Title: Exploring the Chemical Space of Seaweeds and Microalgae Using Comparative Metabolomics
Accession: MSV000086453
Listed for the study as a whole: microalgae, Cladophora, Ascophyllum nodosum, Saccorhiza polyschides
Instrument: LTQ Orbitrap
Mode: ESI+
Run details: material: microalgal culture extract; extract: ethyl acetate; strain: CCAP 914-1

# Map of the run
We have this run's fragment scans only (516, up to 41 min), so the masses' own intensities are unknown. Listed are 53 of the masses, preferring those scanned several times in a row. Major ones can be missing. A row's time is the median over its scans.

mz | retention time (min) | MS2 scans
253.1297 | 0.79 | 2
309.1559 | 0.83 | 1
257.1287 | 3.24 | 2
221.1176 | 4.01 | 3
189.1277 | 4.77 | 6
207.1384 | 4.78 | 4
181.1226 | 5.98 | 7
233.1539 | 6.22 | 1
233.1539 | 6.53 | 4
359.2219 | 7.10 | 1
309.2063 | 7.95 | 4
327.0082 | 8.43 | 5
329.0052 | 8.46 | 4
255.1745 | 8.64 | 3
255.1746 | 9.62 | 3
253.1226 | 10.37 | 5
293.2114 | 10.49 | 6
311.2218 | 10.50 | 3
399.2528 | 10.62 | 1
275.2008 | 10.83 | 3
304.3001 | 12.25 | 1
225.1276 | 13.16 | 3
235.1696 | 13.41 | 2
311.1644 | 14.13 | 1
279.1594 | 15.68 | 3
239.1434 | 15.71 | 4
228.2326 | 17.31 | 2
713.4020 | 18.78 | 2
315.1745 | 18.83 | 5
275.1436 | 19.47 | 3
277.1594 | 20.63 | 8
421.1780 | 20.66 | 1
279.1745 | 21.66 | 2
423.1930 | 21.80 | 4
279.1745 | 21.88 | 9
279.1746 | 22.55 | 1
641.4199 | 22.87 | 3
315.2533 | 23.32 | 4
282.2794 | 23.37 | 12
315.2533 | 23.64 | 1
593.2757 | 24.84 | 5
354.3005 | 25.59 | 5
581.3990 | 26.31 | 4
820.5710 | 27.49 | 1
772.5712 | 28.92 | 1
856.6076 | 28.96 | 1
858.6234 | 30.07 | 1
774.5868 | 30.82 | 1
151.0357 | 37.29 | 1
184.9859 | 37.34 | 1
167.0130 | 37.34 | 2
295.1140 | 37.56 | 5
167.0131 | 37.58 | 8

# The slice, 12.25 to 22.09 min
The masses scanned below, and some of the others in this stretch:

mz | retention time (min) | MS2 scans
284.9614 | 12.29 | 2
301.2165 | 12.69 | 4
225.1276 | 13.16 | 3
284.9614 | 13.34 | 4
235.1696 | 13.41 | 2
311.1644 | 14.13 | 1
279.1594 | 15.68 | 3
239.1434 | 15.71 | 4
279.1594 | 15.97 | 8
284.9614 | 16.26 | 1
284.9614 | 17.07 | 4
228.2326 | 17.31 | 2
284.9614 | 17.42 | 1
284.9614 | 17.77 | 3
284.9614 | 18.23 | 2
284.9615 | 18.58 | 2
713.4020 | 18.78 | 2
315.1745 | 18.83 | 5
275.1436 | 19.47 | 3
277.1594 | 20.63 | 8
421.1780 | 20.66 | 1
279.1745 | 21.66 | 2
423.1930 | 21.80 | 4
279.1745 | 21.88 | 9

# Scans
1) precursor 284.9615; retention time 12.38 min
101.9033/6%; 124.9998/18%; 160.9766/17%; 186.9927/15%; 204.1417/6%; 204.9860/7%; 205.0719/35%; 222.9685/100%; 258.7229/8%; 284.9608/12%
Likely Tris(2-chloroethyl) phosphate, O=P(OCCCl)(OCCCl)OCCCl (C6H12Cl3O4P, [M+H]+). Estimated probability 0.85. Class: Organic phosphoric acids and derivatives. A better scan would help confirm this.
Ranked candidates for C6H12Cl3O4P [M+H]+:
Tris(2-chloroethyl) phosphate, O=P(OCCCl)(OCCCl)OCCCl (0.85)
not listed (0.15)

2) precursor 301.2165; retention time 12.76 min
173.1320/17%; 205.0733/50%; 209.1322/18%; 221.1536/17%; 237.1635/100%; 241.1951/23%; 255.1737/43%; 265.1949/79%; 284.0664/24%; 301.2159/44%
C20H29O2+; most likely C20H28O2 as [M+H]+. No structure assigned. Estimated probability 0.72.
Annotated peaks:
301.2159 precursor
265.1949 C20H25+ (loss of 2 H2O)
255.1737 C18H23O+ (loss of C2H6O)
241.1951 C18H25+ (loss of C2H4O2)
237.1635 C18H21+
221.1536 C14H21O2+ (loss of C6H8)
173.1320 C13H17+ (loss of C7H12O2)

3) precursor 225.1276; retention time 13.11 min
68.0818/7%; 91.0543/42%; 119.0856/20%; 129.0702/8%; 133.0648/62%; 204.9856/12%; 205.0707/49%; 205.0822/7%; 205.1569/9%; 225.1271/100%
Low-mass fragments fit 129.0702 C10H9+, 119.0856 C9H11+, 91.0543 C7H7+. No formula scored well. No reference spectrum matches.

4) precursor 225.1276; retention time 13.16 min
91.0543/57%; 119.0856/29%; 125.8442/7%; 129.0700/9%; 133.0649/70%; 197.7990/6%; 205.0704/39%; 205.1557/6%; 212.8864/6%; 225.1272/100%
Low-mass fragments fit 129.0700 C10H9+, 119.0856 C9H11+, 91.0543 C7H7+. No formula scored well. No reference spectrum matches.

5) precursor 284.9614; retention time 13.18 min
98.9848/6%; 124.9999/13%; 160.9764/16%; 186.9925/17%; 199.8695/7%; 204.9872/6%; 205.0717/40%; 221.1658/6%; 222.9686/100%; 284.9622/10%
Likely Tris(2-chloroethyl) phosphate, O=P(OCCCl)(OCCCl)OCCCl (C6H12Cl3O4P, [M+H]+). A better scan would help confirm this. Estimated probability 0.89.
Ranked candidates for C6H12Cl3O4P [M+H]+:
Tris(2-chloroethyl) phosphate, O=P(OCCCl)(OCCCl)OCCCl (0.89)
not listed (0.11)

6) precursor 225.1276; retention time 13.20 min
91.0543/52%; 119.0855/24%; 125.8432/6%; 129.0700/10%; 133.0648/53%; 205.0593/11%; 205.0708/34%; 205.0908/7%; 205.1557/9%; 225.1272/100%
Low-mass fragments fit 129.0700 C10H9+, 119.0855 C9H11+, 91.0543 C7H7+. No formula scored well. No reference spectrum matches.

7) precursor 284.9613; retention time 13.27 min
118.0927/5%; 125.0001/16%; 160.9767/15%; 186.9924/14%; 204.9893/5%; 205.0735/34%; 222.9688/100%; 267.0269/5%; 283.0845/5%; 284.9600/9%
[M+H]+ of C6H12Cl3O4P: Tris(2-chloroethyl) phosphate, O=P(OCCCl)(OCCCl)OCCCl. Estimated probability 0.90. Class: Organic phosphoric acids and derivatives.
Ranked candidates for C6H12Cl3O4P [M+H]+:
Tris(2-chloroethyl) phosphate, O=P(OCCCl)(OCCCl)OCCCl (0.90)
not listed (0.10)

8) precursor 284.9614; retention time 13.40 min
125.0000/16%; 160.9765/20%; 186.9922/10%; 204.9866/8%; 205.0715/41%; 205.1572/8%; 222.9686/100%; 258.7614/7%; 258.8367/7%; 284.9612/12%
Likely Tris(2-chloroethyl) phosphate, O=P(OCCCl)(OCCCl)OCCCl (C6H12Cl3O4P, [M+H]+). Estimated probability 0.78. Class: Organic phosphoric acids and derivatives. A better scan would help confirm this.
Ranked candidates for C6H12Cl3O4P [M+H]+:
Tris(2-chloroethyl) phosphate, O=P(OCCCl)(OCCCl)OCCCl (0.78)
not listed (0.22)

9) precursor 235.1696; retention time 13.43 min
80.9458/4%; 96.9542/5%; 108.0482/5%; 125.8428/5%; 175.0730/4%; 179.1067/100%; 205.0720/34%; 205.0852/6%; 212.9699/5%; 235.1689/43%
Tentative composition C15H23O2+. Estimated probability 0.64.
Annotated peaks:
235.1689 precursor
179.1067 C11H15O2+ (loss of C4H8)

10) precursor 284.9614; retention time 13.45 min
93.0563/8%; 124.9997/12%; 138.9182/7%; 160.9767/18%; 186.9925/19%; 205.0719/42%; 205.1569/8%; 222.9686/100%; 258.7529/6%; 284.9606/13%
Likely Tris(2-chloroethyl) phosphate, O=P(OCCCl)(OCCCl)OCCCl (C6H12Cl3O4P, [M+H]+). A better scan would help confirm this. Estimated probability 0.85.
Ranked candidates for C6H12Cl3O4P [M+H]+:
Tris(2-chloroethyl) phosphate, O=P(OCCCl)(OCCCl)OCCCl (0.85)
not listed (0.15)

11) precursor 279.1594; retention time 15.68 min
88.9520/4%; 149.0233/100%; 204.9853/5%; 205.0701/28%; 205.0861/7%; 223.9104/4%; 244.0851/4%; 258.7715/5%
[M+H]+ of C16H22O4; a weak lead is Dibutyl phthalate, CCCCOC(=O)c1ccccc1C(=O)OCCCC or something close to it. A better scan would help confirm this. Estimated probability 0.60.
Ranked candidates for C16H22O4 [M+H]+:
Dibutyl phthalate, CCCCOC(=O)c1ccccc1C(=O)OCCCC (0.39)
Butyl isobutyl phthalate, CCCCOC(=O)c1ccccc1C(=O)OCC(C)C (0.06)
Diisobutyl phthalate, CC(C)COC(=O)c1ccccc1C(=O)OCC(C)C (0.04)
not listed (0.51)
Annotated peaks:
205.0861 C12H13O3+ (loss of C4H10O)
149.0233 C8H5O3+ (loss of C8H18O)

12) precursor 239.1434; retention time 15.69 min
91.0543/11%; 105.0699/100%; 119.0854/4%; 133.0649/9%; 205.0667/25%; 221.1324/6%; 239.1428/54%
C17H19O+; most likely C17H18O as [M+H]+. No structure assigned. A better scan would help confirm this. Estimated probability 0.83.
Annotated peaks:
239.1428 precursor
221.1324 C17H17+ (loss of H2O)
133.0649 C9H9O+ (loss of C8H10)
119.0854 C9H11+ (loss of C8H8O)
105.0699 C8H9+ (loss of C9H10O)
91.0543 C7H7+ (loss of C10H12O)

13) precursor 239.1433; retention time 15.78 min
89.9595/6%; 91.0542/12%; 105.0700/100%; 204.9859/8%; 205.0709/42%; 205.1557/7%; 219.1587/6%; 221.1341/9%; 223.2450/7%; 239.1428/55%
C17H19O+; most likely C17H18O as [M+H]+. No structure assigned. A better scan would help confirm this. Estimated probability 0.90.
Annotated peaks:
239.1428 precursor
105.0700 C8H9+ (loss of C9H10O)
91.0542 C7H7+ (loss of C10H12O)

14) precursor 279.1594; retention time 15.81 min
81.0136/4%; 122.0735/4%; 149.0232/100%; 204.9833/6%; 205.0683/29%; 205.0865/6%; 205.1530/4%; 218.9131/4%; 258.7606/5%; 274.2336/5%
[M+H]+ of C16H22O4; a weak lead is Dibutyl phthalate, CCCCOC(=O)c1ccccc1C(=O)OCCCC or something close to it. Estimated probability 0.59. Class: Benzene and substituted derivatives. A better scan would help confirm this.
Ranked candidates for C16H22O4 [M+H]+:
Dibutyl phthalate, CCCCOC(=O)c1ccccc1C(=O)OCCCC (0.27)
Butyl isobutyl phthalate, CCCCOC(=O)c1ccccc1C(=O)OCC(C)C (0.05)
Diisobutyl phthalate, CC(C)COC(=O)c1ccccc1C(=O)OCC(C)C (0.03)
not listed (0.65)
Annotated peaks:
205.0865 C12H13O3+ (loss of C4H10O)
149.0232 C8H5O3+ (loss of C8H18O)

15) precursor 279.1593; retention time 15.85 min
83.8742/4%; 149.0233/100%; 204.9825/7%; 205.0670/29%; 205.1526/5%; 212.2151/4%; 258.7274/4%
[M+H]+ of C16H22O4; a weak lead is Dibutyl phthalate, CCCCOC(=O)c1ccccc1C(=O)OCCCC or something close to it. A better scan would help confirm this. Estimated probability 0.60.
Ranked candidates for C16H22O4 [M+H]+:
Dibutyl phthalate, CCCCOC(=O)c1ccccc1C(=O)OCCCC (0.39)
Butyl isobutyl phthalate, CCCCOC(=O)c1ccccc1C(=O)OCC(C)C (0.10)
Diisobutyl phthalate, CC(C)COC(=O)c1ccccc1C(=O)OCC(C)C (0.04)
not listed (0.47)
Annotated peaks:
149.0233 C8H5O3+ (loss of C8H18O)

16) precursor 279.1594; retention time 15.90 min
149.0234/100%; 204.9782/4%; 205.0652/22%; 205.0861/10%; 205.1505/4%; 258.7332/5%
[M+H]+ of C16H22O4; a weak lead is Dibutyl phthalate, CCCCOC(=O)c1ccccc1C(=O)OCCCC or something close to it. Estimated probability 0.65.
Ranked candidates for C16H22O4 [M+H]+:
Dibutyl phthalate, CCCCOC(=O)c1ccccc1C(=O)OCCCC (0.43)
Butyl isobutyl phthalate, CCCCOC(=O)c1ccccc1C(=O)OCC(C)C (0.09)
Diisobutyl phthalate, CC(C)COC(=O)c1ccccc1C(=O)OCC(C)C (0.04)
not listed (0.44)
Annotated peaks:
205.0861 C12H13O3+ (loss of C4H10O)
149.0234 C8H5O3+ (loss of C8H18O)

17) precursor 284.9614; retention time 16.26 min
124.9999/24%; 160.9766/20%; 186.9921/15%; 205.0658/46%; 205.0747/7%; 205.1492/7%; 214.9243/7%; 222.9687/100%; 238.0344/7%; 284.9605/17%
[M+H]+ of C6H12Cl3O4P; best candidate, uncertain: Tris(2-chloroethyl) phosphate, O=P(OCCCl)(OCCCl)OCCCl. A better scan would help confirm this. Estimated probability 0.58.
Ranked candidates for C6H12Cl3O4P [M+H]+:
Tris(2-chloroethyl) phosphate, O=P(OCCCl)(OCCCl)OCCCl (0.58)
not listed (0.42)

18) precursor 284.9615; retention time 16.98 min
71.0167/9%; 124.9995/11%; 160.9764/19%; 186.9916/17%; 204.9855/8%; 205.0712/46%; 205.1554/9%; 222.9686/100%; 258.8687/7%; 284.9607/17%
Likely Tris(2-chloroethyl) phosphate, O=P(OCCCl)(OCCCl)OCCCl (C6H12Cl3O4P, [M+H]+). Estimated probability 0.87. Class: Organic phosphoric acids and derivatives. A better scan would help confirm this.
Ranked candidates for C6H12Cl3O4P [M+H]+:
Tris(2-chloroethyl) phosphate, O=P(OCCCl)(OCCCl)OCCCl (0.87)
not listed (0.13)

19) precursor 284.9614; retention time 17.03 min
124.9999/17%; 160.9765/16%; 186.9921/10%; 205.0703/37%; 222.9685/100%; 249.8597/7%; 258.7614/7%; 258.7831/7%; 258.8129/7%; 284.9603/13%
Likely Tris(2-chloroethyl) phosphate, O=P(OCCCl)(OCCCl)OCCCl (C6H12Cl3O4P, [M+H]+). A better scan would help confirm this. Estimated probability 0.85.
Ranked candidates for C6H12Cl3O4P [M+H]+:
Tris(2-chloroethyl) phosphate, O=P(OCCCl)(OCCCl)OCCCl (0.85)
not listed (0.15)

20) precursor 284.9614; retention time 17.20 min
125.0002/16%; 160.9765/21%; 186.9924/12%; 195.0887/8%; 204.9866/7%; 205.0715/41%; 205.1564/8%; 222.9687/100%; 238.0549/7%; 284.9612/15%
Likely Tris(2-chloroethyl) phosphate, O=P(OCCCl)(OCCCl)OCCCl (C6H12Cl3O4P, [M+H]+). A better scan would help confirm this. Estimated probability 0.85.
Ranked candidates for C6H12Cl3O4P [M+H]+:
Tris(2-chloroethyl) phosphate, O=P(OCCCl)(OCCCl)OCCCl (0.85)
not listed (0.15)

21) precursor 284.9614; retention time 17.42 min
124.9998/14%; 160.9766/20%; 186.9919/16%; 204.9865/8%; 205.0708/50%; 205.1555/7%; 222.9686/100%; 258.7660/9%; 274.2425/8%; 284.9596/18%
Likely Tris(2-chloroethyl) phosphate, O=P(OCCCl)(OCCCl)OCCCl (C6H12Cl3O4P, [M+H]+). A better scan would help confirm this. Estimated probability 0.84.
Ranked candidates for C6H12Cl3O4P [M+H]+:
Tris(2-chloroethyl) phosphate, O=P(OCCCl)(OCCCl)OCCCl (0.84)
not listed (0.16)

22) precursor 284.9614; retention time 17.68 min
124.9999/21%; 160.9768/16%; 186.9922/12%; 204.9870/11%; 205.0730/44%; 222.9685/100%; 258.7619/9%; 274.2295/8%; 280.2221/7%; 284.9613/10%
Likely Tris(2-chloroethyl) phosphate, O=P(OCCCl)(OCCCl)OCCCl (C6H12Cl3O4P, [M+H]+). A better scan would help confirm this. Estimated probability 0.89.
Ranked candidates for C6H12Cl3O4P [M+H]+:
Tris(2-chloroethyl) phosphate, O=P(OCCCl)(OCCCl)OCCCl (0.89)
not listed (0.11)

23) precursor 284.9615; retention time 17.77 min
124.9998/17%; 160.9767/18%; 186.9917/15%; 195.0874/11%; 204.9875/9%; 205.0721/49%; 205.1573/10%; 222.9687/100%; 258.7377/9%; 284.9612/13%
Likely Tris(2-chloroethyl) phosphate, O=P(OCCCl)(OCCCl)OCCCl (C6H12Cl3O4P, [M+H]+). Estimated probability 0.85. Class: Organic phosphoric acids and derivatives. A better scan would help confirm this.
Ranked candidates for C6H12Cl3O4P [M+H]+:
Tris(2-chloroethyl) phosphate, O=P(OCCCl)(OCCCl)OCCCl (0.85)
not listed (0.15)

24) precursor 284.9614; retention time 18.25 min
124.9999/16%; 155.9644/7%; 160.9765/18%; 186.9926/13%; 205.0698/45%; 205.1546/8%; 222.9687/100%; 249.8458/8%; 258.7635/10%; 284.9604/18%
Likely Tris(2-chloroethyl) phosphate, O=P(OCCCl)(OCCCl)OCCCl (C6H12Cl3O4P, [M+H]+). A better scan would help confirm this. Estimated probability 0.89.
Ranked candidates for C6H12Cl3O4P [M+H]+:
Tris(2-chloroethyl) phosphate, O=P(OCCCl)(OCCCl)OCCCl (0.89)
not listed (0.11)

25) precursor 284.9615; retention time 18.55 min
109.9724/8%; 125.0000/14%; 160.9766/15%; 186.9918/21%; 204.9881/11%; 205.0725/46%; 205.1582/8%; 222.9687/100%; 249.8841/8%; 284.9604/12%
[M+H]+ of C6H12Cl3O4P; best candidate, uncertain: Tris(2-chloroethyl) phosphate, O=P(OCCCl)(OCCCl)OCCCl. A better scan would help confirm this. Estimated probability 0.54.
Ranked candidates for C6H12Cl3O4P [M+H]+:
Tris(2-chloroethyl) phosphate, O=P(OCCCl)(OCCCl)OCCCl (0.54)
not listed (0.46)

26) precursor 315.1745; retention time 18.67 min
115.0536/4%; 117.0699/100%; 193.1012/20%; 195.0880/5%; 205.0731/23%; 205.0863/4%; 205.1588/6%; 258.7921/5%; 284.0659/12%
Low-mass fragments fit 117.0699 C9H9+. Tentative formulas, best first: C23H23O+ 0.17. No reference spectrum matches.

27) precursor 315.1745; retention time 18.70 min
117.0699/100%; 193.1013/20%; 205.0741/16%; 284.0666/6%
Tentative formulas, best first: C23H23O+ 0.78. Under C23H23O+: fragment formulas: 193.1013 C15H13+, 117.0699 C9H9+. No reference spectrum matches.

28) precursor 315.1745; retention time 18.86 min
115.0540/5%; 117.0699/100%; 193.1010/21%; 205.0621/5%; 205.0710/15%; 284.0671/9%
Low-mass fragments fit 117.0699 C9H9+, 115.0540 C9H7+. Tentative formulas, best first: C23H23O+ 0.27. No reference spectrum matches.

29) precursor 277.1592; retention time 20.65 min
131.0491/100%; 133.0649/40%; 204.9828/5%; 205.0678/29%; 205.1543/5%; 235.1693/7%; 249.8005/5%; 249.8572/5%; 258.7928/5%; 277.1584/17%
Tentative composition C20H21O+. A better scan would help confirm this. Estimated probability 0.64.
Annotated peaks:
277.1584 precursor
133.0649 C9H9O+ (loss of C11H12)
131.0491 C9H7O+ (loss of C11H14)

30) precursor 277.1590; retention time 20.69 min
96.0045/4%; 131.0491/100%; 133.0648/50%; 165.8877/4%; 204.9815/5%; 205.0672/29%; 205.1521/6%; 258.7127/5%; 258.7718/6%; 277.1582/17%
Tentative composition C20H21O+. A better scan would help confirm this. Estimated probability 0.71.
Annotated peaks:
277.1582 precursor
133.0648 C9H9O+ (loss of C11H12)
131.0491 C9H7O+ (loss of C11H14)

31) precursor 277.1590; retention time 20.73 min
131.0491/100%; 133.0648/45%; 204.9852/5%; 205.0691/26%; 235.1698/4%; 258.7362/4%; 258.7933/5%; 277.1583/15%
Tentative composition C20H21O+. A better scan would help confirm this. Estimated probability 0.71.
Annotated peaks:
277.1583 precursor
133.0648 C9H9O+ (loss of C11H12)
131.0491 C9H7O+ (loss of C11H14)

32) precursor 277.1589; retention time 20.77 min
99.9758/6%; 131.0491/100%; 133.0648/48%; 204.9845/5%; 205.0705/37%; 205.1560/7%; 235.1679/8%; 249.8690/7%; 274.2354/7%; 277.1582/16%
Tentative composition C20H21O+. A better scan would help confirm this. Estimated probability 0.71.
Annotated peaks:
277.1582 precursor
133.0648 C9H9O+ (loss of C11H12)
131.0491 C9H7O+ (loss of C11H14)

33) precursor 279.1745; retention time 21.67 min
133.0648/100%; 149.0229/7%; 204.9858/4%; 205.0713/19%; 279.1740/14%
Tentative formulas, best first: C20H23O+ 0.20. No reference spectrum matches.

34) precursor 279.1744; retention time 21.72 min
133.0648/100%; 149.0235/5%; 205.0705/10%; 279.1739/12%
Tentative formulas, best first: C20H23O+ 0.48. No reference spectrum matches.

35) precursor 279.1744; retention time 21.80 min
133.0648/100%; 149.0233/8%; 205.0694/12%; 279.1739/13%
Tentative formulas, best first: C20H23O+ 0.27. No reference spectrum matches.

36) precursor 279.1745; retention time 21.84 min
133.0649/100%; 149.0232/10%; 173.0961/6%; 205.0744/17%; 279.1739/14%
Composition C20H23O+; not identified further. A better scan would help confirm this. Estimated probability 0.97.
Annotated peaks:
279.1739 precursor
173.0961 C12H13O+ (loss of C8H10)
133.0649 C9H9O+ (loss of C11H14)

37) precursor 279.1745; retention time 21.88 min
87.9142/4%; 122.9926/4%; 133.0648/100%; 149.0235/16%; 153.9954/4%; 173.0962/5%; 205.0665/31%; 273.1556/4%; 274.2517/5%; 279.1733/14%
Composition C20H23O+; not identified further. A better scan would help confirm this. Estimated probability 0.97.
Annotated peaks:
279.1733 precursor
173.0962 C12H13O+ (loss of C8H10)
133.0648 C9H9O+ (loss of C11H14)

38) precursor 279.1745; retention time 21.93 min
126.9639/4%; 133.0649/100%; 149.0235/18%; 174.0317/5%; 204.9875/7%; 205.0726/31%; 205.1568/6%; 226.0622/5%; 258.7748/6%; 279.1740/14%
Composition C20H23O+; not identified further. A better scan would help confirm this. Estimated probability 0.97.
Annotated peaks:
279.1740 precursor
133.0649 C9H9O+ (loss of C11H14)

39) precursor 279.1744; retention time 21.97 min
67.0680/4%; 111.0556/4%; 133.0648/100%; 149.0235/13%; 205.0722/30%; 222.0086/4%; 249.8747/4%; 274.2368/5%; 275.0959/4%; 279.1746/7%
Composition C20H23O+; not identified further. A better scan would help confirm this. Estimated probability 0.97.
Annotated peaks:
279.1746 precursor
133.0648 C9H9O+ (loss of C11H14)

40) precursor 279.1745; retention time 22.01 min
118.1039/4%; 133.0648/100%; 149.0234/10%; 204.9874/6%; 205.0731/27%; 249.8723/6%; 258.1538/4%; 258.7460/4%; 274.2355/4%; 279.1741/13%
Composition C20H23O+; not identified further. A better scan would help confirm this. Estimated probability 0.97.
Annotated peaks:
279.1741 precursor
133.0648 C9H9O+ (loss of C11H14)

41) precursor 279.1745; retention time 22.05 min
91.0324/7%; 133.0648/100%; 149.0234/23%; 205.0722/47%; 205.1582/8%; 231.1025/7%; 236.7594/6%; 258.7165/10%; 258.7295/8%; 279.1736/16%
Composition C20H23O+; not identified further. A better scan would help confirm this. Estimated probability 0.97.
Annotated peaks:
279.1736 precursor
133.0648 C9H9O+ (loss of C11H14)

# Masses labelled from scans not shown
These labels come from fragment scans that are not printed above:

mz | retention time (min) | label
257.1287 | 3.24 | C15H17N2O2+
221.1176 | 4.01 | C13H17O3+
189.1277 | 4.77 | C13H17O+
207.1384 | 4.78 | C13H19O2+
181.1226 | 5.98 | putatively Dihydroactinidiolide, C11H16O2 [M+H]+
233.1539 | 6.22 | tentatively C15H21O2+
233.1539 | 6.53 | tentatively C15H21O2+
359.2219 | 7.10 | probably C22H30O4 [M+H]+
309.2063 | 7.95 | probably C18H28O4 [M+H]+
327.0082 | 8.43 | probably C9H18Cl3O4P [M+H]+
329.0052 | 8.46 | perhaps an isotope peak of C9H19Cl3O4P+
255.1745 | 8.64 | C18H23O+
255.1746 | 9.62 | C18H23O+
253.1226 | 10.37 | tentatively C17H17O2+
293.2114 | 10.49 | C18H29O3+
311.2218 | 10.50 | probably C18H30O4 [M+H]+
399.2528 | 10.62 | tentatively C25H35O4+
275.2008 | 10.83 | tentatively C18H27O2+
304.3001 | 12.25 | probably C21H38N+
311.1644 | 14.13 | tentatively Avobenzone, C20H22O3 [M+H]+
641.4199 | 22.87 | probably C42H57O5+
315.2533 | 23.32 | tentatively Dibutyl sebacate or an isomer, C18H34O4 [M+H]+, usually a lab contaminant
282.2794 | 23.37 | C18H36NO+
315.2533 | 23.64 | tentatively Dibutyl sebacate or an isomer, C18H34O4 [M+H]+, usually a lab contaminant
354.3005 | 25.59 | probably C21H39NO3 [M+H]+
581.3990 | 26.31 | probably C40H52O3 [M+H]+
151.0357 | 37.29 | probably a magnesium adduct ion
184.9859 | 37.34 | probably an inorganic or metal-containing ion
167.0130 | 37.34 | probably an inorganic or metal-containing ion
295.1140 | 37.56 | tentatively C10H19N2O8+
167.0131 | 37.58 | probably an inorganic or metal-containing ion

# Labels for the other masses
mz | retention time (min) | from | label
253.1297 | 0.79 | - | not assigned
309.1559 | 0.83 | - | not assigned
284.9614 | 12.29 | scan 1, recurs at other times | likely Tris(2-chloroethyl) phosphate, C6H12Cl3O4P [M+H]+, usually a lab contaminant (perhaps background, or a peak's tail)
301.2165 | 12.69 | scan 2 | probably C20H28O2 [M+H]+
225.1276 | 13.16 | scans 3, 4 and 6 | not assigned
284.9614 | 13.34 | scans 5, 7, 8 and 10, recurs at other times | likely Tris(2-chloroethyl) phosphate, C6H12Cl3O4P [M+H]+, usually a lab contaminant (perhaps background, or a peak's tail)
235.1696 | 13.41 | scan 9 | tentatively C15H23O2+
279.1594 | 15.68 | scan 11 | tentatively Dibutyl phthalate or an isomer, C16H22O4 [M+H]+, usually a lab contaminant
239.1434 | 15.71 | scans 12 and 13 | probably C17H18O [M+H]+
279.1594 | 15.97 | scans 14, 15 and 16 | tentatively Dibutyl phthalate or an isomer, C16H22O4 [M+H]+, usually a lab contaminant
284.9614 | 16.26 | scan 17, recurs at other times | tentatively Tris(2-chloroethyl) phosphate, C6H12Cl3O4P [M+H]+, usually a lab contaminant (perhaps background, or a peak's tail)
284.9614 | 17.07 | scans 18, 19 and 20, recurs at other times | likely Tris(2-chloroethyl) phosphate, C6H12Cl3O4P [M+H]+, usually a lab contaminant (perhaps background, or a peak's tail)
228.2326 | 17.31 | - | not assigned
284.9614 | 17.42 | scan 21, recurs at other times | likely Tris(2-chloroethyl) phosphate, C6H12Cl3O4P [M+H]+, usually a lab contaminant (perhaps background, or a peak's tail)
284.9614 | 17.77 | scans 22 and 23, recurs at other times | likely Tris(2-chloroethyl) phosphate, C6H12Cl3O4P [M+H]+, usually a lab contaminant (perhaps background, or a peak's tail)
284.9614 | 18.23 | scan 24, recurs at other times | likely Tris(2-chloroethyl) phosphate, C6H12Cl3O4P [M+H]+, usually a lab contaminant (perhaps background, or a peak's tail)
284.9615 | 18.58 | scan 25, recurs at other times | tentatively Tris(2-chloroethyl) phosphate, C6H12Cl3O4P [M+H]+, usually a lab contaminant (perhaps background, or a peak's tail)
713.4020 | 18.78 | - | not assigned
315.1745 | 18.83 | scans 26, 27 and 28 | not assigned
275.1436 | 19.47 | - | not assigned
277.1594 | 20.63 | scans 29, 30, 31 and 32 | tentatively C20H21O+
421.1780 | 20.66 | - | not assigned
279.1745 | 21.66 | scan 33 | not assigned
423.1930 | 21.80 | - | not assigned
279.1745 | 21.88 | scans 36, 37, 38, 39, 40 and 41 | probably C20H23O+
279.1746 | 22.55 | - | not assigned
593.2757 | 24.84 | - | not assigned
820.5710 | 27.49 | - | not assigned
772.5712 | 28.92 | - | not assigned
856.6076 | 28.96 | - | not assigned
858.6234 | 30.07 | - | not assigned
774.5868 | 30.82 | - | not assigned